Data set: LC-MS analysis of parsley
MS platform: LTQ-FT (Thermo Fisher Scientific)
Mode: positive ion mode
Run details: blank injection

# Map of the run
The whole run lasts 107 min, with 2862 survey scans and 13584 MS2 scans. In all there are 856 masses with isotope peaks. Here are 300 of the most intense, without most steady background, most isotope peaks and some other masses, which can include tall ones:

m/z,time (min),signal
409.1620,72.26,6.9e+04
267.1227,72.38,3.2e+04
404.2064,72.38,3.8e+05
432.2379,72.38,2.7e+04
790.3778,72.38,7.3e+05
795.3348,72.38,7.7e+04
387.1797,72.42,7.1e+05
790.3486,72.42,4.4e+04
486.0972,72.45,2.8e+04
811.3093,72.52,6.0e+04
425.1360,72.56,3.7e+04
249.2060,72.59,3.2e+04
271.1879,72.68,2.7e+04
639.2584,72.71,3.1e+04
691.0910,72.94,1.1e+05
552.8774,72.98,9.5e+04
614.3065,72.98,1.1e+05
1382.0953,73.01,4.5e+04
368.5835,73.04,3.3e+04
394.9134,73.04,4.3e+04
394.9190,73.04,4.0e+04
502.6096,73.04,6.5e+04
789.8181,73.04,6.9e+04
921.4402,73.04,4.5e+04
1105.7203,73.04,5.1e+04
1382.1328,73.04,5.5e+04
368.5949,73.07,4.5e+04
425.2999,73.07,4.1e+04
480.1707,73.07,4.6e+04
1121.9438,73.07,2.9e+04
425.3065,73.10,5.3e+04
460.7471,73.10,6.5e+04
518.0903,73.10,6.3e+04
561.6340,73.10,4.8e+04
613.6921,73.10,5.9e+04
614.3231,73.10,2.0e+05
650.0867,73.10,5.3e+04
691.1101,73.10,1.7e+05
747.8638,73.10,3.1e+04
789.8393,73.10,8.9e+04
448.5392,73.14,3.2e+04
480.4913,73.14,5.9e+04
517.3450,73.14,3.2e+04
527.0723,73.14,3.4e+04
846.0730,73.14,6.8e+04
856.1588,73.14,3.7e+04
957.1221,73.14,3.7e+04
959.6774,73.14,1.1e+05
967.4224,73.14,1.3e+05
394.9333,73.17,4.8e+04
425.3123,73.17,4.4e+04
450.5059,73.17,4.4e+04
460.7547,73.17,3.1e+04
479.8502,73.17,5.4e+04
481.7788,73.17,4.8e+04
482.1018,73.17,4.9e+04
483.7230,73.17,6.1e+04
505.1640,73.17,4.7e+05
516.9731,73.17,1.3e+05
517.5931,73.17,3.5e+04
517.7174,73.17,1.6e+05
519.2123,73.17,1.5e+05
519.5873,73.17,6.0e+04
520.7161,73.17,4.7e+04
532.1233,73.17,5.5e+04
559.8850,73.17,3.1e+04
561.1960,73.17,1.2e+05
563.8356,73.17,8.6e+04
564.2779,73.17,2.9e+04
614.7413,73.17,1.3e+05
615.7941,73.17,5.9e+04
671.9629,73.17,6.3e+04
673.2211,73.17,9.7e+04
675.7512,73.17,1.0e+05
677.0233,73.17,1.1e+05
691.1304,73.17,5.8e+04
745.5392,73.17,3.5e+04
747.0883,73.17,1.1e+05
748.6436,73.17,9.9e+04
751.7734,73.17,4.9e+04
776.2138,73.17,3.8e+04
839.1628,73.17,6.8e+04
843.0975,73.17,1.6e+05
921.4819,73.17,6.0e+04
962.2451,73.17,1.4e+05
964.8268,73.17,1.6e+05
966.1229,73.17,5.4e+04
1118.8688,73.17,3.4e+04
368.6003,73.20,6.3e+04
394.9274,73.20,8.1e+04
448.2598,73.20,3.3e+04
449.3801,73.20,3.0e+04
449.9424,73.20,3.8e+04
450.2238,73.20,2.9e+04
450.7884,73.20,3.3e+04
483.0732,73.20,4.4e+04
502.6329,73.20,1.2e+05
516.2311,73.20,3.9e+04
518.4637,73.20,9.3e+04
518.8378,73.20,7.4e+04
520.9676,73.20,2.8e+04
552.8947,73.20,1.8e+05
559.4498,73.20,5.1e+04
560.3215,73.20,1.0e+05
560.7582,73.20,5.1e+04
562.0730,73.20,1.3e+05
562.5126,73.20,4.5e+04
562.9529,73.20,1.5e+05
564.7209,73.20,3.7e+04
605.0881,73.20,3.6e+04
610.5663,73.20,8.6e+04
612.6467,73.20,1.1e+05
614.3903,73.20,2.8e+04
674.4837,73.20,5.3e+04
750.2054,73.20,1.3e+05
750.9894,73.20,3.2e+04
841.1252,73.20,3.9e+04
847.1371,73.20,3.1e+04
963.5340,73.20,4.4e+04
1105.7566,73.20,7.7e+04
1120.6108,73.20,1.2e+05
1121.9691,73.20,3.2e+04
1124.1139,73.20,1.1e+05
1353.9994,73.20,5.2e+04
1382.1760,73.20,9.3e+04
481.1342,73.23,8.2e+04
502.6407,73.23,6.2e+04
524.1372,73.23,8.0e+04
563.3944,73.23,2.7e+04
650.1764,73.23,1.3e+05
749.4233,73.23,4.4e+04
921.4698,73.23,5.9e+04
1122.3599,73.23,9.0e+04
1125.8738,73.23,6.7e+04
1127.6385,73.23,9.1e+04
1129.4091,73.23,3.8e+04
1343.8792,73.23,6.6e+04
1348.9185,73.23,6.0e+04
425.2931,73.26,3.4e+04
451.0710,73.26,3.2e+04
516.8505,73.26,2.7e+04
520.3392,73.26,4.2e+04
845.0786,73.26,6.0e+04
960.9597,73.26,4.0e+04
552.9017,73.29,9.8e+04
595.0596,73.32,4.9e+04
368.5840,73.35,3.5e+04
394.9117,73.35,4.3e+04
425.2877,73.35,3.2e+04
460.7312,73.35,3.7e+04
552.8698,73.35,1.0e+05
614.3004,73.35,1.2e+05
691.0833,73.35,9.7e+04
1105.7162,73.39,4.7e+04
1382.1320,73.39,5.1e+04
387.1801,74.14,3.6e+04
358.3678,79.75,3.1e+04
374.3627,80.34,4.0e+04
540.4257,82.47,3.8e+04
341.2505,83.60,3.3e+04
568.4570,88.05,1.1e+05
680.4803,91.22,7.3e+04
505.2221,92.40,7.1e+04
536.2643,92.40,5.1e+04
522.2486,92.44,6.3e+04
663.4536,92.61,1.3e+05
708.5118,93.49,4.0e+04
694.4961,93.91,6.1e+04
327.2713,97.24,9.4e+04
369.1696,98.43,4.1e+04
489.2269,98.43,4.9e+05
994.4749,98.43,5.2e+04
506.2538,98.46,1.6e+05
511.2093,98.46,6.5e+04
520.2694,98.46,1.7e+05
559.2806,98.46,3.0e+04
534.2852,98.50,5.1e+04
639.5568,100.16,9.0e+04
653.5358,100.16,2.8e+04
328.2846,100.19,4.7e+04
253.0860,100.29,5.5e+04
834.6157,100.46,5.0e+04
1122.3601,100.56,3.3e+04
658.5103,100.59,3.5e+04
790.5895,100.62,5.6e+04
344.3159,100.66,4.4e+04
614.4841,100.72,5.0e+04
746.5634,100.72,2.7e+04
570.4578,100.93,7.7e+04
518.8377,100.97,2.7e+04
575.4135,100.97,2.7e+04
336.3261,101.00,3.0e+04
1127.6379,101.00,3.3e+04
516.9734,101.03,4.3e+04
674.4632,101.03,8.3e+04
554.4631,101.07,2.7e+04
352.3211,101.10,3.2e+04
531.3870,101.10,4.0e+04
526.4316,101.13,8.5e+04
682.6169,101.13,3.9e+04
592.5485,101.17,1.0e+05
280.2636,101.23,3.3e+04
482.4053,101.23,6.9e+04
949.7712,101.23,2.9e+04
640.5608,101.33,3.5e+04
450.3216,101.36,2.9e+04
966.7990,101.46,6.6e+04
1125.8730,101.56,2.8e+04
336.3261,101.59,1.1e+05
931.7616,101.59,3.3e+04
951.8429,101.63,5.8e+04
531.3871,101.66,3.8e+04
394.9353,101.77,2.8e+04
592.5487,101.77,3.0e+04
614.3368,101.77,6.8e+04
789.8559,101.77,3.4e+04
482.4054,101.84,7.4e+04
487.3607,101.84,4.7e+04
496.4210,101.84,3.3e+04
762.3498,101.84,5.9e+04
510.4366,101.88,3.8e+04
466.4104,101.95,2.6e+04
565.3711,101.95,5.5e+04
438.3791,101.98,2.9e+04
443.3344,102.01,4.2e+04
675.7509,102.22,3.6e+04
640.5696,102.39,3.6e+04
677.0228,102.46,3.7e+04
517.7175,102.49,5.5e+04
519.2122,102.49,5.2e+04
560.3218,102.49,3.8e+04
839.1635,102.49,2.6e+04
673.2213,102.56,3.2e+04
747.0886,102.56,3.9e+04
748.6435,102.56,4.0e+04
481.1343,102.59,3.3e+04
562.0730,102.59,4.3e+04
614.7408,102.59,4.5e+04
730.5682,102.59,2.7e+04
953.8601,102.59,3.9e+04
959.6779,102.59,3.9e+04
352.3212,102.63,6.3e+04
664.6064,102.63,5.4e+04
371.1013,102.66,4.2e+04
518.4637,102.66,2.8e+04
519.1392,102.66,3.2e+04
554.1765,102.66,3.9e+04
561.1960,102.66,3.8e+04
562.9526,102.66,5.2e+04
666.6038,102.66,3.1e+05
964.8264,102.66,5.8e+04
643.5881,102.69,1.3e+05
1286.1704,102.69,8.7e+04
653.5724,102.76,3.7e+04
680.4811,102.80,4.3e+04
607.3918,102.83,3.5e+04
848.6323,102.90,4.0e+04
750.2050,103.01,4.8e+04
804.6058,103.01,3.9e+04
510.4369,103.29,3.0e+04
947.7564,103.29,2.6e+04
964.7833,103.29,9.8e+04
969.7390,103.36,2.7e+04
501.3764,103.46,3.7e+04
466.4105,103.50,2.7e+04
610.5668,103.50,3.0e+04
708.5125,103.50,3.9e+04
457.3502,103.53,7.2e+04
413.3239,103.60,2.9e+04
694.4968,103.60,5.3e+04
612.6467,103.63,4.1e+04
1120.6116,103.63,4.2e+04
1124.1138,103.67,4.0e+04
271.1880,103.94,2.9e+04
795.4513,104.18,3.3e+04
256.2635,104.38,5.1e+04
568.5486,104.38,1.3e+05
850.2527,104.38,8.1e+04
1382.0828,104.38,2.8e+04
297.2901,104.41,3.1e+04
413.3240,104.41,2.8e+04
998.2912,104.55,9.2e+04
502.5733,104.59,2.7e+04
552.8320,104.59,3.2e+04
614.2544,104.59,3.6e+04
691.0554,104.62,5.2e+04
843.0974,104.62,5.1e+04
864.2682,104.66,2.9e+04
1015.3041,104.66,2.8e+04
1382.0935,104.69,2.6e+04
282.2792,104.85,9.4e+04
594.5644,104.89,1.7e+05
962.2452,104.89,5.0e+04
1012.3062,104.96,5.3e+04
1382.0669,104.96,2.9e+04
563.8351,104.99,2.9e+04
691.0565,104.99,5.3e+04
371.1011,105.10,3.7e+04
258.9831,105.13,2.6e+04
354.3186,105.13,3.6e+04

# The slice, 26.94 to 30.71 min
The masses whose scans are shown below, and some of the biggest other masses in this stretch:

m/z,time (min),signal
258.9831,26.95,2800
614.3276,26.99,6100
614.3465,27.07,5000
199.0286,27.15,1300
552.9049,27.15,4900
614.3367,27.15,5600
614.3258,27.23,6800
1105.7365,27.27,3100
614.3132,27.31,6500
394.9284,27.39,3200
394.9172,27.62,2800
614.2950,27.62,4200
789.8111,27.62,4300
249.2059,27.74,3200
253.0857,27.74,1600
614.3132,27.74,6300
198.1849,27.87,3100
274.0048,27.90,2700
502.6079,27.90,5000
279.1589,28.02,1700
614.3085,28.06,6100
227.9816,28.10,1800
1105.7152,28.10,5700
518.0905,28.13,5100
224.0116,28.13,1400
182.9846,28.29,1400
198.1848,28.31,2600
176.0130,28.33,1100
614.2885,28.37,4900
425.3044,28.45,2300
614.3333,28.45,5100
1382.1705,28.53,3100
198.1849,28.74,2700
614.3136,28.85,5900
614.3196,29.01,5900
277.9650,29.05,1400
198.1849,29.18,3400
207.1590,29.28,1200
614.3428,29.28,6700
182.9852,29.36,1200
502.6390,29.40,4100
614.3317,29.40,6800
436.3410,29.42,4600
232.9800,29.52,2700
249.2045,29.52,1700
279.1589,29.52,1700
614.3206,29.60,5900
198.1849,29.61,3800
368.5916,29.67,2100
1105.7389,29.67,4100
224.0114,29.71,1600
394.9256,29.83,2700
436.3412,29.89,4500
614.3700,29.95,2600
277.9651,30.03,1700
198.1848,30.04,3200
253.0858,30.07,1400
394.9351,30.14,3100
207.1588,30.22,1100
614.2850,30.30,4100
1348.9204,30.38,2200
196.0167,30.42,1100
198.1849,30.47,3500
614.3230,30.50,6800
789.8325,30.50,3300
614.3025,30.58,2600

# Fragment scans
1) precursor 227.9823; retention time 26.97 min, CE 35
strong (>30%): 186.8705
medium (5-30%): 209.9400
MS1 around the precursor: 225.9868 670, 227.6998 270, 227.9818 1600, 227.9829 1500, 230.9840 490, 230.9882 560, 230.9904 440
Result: Likely inorganic or metal-containing ion. The spectrum may be mixed.

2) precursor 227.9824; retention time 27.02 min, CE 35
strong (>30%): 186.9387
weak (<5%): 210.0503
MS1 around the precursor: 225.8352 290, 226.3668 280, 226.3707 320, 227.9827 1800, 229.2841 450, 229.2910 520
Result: Likely inorganic or metal-containing ion.

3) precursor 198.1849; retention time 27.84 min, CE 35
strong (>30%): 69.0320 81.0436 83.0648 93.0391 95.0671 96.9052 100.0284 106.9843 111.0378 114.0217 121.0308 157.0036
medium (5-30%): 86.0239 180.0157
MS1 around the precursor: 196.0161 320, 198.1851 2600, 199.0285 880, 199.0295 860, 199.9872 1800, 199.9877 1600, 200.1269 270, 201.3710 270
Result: Tentative composition C12H24NO+. Much of the strong signal is not assigned to this ion.

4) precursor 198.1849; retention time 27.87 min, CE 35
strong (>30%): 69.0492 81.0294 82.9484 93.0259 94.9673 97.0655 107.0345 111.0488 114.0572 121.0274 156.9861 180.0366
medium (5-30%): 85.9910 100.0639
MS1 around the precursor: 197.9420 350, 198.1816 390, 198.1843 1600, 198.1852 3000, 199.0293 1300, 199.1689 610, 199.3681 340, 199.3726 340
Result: Tentative composition C12H24NO+. Much of the strong signal is not assigned to this ion.

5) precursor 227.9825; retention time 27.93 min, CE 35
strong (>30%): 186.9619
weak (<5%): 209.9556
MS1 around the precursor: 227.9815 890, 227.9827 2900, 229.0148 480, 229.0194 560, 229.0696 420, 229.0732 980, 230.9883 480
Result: Likely inorganic or metal-containing ion.

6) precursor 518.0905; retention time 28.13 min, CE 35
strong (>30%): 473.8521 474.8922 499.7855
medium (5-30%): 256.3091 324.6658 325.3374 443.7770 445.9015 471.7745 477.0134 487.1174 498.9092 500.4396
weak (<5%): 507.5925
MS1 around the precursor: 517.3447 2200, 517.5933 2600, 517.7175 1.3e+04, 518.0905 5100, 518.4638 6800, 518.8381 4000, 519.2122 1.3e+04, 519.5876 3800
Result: Likely inorganic or metal-containing ion. The spectrum may be mixed.

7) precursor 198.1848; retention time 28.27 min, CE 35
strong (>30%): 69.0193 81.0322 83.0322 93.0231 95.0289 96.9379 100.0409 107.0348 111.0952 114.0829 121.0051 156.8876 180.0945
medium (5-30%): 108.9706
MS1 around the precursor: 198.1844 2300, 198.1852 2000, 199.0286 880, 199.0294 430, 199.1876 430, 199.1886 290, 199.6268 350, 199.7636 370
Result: Tentative composition C12H24NO+. Much of the strong signal is not assigned to this ion.

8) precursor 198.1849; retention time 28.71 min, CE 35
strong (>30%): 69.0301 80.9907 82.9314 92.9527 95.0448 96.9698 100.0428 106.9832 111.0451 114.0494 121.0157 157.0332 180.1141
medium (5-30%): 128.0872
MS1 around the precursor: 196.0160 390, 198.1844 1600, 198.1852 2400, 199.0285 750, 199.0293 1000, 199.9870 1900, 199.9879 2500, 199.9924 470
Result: No annotation.

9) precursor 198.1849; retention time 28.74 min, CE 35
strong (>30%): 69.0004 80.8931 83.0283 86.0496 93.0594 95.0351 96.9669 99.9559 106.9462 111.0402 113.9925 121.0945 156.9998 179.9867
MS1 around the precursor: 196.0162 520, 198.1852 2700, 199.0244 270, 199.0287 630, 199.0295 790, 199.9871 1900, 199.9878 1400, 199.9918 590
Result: Tentative composition C12H24NO+. Much of the strong signal is not assigned to this ion.

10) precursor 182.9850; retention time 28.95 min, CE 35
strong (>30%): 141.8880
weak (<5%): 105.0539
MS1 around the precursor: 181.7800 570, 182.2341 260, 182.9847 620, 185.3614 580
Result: Likely inorganic or metal-containing ion.

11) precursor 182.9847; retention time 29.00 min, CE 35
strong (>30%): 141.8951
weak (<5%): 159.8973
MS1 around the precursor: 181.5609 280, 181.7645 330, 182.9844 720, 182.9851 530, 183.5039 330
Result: Likely inorganic or metal-containing ion. The spectrum may be mixed.

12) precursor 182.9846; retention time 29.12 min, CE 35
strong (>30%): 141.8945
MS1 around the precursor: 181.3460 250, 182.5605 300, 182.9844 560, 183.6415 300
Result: Likely inorganic or metal-containing ion. The spectrum may be mixed.

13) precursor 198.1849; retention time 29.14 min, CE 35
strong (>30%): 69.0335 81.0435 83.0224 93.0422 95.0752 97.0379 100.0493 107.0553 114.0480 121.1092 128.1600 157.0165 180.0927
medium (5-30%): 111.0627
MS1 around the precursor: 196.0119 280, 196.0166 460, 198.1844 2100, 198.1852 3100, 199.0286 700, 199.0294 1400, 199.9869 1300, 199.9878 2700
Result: Tentative composition C12H24NO+. Much of the strong signal is not assigned to this ion.

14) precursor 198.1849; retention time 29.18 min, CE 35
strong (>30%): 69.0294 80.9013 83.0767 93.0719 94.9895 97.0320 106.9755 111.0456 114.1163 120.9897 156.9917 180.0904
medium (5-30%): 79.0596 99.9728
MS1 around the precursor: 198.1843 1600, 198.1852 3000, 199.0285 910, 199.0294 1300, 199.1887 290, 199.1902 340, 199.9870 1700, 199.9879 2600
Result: Tentative composition C12H24NO+. Much of the strong signal is not assigned to this ion.

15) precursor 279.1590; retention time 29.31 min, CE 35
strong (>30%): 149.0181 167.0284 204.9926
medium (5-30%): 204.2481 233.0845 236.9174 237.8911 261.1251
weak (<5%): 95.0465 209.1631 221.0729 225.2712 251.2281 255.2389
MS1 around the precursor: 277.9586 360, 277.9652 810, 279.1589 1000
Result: Tentative composition C16H23O4+. The call may need more than this one scan. Much of the strong signal is not assigned to this ion.

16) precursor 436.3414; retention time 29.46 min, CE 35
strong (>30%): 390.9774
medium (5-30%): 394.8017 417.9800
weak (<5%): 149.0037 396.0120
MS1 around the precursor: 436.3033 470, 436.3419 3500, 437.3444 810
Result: Tentative composition C26H46NO4+. Much of the strong signal is not assigned to this ion.

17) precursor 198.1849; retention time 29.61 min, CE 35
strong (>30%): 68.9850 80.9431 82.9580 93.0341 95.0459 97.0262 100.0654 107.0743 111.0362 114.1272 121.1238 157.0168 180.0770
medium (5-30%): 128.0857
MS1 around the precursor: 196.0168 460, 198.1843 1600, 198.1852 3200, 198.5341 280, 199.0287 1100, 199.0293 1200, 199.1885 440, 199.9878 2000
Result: Tentative composition C12H24NO+. Much of the strong signal is not assigned to this ion.

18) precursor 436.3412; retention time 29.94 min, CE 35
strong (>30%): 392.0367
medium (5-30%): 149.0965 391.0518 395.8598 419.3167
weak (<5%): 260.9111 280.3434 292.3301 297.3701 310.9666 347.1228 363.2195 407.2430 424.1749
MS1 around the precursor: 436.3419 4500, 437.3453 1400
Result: Tentative composition C26H46NO4+. Much of the strong signal is not assigned to this ion.

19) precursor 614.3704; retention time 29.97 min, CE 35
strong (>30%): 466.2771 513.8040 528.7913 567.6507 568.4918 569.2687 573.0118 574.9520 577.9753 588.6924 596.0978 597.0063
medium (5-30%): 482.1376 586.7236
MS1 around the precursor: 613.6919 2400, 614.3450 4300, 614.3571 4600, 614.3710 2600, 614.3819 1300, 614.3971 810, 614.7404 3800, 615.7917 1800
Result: Tentative composition C36H48N5O4+. Much of the strong signal is not assigned to this ion. The spectrum may be mixed.

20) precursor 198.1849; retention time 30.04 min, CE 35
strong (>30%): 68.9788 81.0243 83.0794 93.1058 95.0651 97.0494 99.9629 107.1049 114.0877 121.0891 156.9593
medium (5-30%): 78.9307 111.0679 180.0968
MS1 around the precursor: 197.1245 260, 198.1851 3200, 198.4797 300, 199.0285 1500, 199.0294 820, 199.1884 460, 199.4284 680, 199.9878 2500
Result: Tentative composition C12H24NO+. Much of the strong signal is not assigned to this ion.

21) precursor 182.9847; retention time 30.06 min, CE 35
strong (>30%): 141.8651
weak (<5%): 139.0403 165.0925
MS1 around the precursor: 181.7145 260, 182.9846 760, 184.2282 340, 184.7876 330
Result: Likely inorganic or metal-containing ion.

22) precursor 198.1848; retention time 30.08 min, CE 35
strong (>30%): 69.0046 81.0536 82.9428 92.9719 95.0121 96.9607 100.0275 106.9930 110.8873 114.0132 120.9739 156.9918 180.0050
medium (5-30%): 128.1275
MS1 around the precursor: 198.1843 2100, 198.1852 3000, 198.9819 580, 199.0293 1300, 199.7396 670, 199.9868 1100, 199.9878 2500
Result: Tentative composition C12H24NO+. Much of the strong signal is not assigned to this ion.

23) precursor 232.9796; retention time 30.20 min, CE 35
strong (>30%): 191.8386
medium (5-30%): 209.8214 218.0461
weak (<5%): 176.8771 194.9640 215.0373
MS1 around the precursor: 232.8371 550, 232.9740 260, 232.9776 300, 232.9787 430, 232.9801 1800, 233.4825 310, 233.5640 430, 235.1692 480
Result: Likely inorganic or metal-containing ion. The spectrum may be mixed.

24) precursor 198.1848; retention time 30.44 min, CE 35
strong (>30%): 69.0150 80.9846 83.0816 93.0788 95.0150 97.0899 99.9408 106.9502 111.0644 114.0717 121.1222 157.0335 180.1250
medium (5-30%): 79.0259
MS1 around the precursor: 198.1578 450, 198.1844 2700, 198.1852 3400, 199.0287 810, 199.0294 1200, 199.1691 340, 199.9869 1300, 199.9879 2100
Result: Tentative composition C12H24NO+. Much of the strong signal is not assigned to this ion.

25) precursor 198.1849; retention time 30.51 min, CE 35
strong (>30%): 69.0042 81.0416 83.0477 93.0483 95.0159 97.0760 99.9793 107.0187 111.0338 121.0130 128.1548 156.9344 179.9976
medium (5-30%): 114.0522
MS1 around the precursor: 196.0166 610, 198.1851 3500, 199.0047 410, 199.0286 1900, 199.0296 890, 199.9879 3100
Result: Tentative composition C12H24NO+. Much of the strong signal is not assigned to this ion.

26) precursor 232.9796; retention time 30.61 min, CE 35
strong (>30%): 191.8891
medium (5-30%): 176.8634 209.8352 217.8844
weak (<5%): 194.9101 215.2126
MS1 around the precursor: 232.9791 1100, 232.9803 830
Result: Likely inorganic or metal-containing ion. A better scan would help confirm this.

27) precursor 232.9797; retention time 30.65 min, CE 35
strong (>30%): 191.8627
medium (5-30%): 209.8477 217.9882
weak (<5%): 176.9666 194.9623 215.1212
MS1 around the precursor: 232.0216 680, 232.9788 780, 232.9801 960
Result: Likely inorganic or metal-containing ion.

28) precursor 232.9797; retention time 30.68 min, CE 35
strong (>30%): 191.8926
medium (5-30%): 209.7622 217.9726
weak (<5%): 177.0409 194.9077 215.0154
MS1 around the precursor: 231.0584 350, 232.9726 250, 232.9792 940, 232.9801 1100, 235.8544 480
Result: Likely inorganic or metal-containing ion. The spectrum may be mixed.

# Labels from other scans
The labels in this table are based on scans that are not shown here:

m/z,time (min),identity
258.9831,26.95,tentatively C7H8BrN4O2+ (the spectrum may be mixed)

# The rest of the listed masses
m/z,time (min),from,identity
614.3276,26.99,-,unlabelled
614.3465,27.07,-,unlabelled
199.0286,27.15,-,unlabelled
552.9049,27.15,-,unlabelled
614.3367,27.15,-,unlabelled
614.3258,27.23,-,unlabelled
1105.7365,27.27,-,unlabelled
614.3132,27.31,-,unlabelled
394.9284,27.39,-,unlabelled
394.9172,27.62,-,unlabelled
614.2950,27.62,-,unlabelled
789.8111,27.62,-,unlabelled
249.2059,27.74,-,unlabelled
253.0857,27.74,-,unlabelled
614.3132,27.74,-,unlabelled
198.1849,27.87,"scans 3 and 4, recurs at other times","tentatively C12H24NO+ (the spectrum may be mixed) (perhaps background, or a peak's tail)"
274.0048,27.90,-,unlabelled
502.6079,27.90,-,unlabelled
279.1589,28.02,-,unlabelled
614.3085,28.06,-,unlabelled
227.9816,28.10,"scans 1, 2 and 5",probably an inorganic or metal-containing ion
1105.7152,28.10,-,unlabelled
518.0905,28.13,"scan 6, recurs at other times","probably an inorganic or metal-containing ion (perhaps background, or a peak's tail)"
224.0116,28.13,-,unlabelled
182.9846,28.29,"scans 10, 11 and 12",probably an inorganic or metal-containing ion
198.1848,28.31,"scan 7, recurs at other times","tentatively C12H24NO+ (the spectrum may be mixed) (perhaps background, or a peak's tail)"
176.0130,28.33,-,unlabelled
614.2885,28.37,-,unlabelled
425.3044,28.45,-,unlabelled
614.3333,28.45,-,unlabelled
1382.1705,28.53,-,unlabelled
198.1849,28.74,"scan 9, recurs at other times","tentatively C12H24NO+ (the spectrum may be mixed) (perhaps background, or a peak's tail)"
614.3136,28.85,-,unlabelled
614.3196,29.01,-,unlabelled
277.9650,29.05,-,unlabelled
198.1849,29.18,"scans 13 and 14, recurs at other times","tentatively C12H24NO+ (the spectrum may be mixed) (perhaps background, or a peak's tail)"
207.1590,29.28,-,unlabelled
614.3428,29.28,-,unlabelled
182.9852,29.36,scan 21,probably an inorganic or metal-containing ion
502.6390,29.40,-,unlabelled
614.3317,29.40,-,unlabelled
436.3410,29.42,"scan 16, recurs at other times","tentatively C26H46NO4+ (the spectrum may be mixed) (perhaps background, or a peak's tail)"
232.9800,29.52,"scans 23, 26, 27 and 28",probably an inorganic or metal-containing ion
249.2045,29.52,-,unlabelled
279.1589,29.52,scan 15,tentatively C16H23O4+ (the spectrum may be mixed)
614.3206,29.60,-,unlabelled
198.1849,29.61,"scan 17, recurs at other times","tentatively C12H24NO+ (the spectrum may be mixed) (perhaps background, or a peak's tail)"
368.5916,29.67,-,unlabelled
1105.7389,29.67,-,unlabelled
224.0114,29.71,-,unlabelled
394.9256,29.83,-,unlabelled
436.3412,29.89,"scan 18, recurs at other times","tentatively C26H46NO4+ (the spectrum may be mixed) (perhaps background, or a peak's tail)"
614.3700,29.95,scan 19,tentatively C36H48N5O4+ (the spectrum may be mixed)
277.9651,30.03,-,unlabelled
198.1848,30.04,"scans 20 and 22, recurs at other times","tentatively C12H24NO+ (the spectrum may be mixed) (perhaps background, or a peak's tail)"
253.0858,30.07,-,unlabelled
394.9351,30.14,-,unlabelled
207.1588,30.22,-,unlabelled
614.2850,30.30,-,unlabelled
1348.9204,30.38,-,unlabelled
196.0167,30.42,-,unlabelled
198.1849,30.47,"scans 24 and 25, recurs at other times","tentatively C12H24NO+ (the spectrum may be mixed) (perhaps background, or a peak's tail)"
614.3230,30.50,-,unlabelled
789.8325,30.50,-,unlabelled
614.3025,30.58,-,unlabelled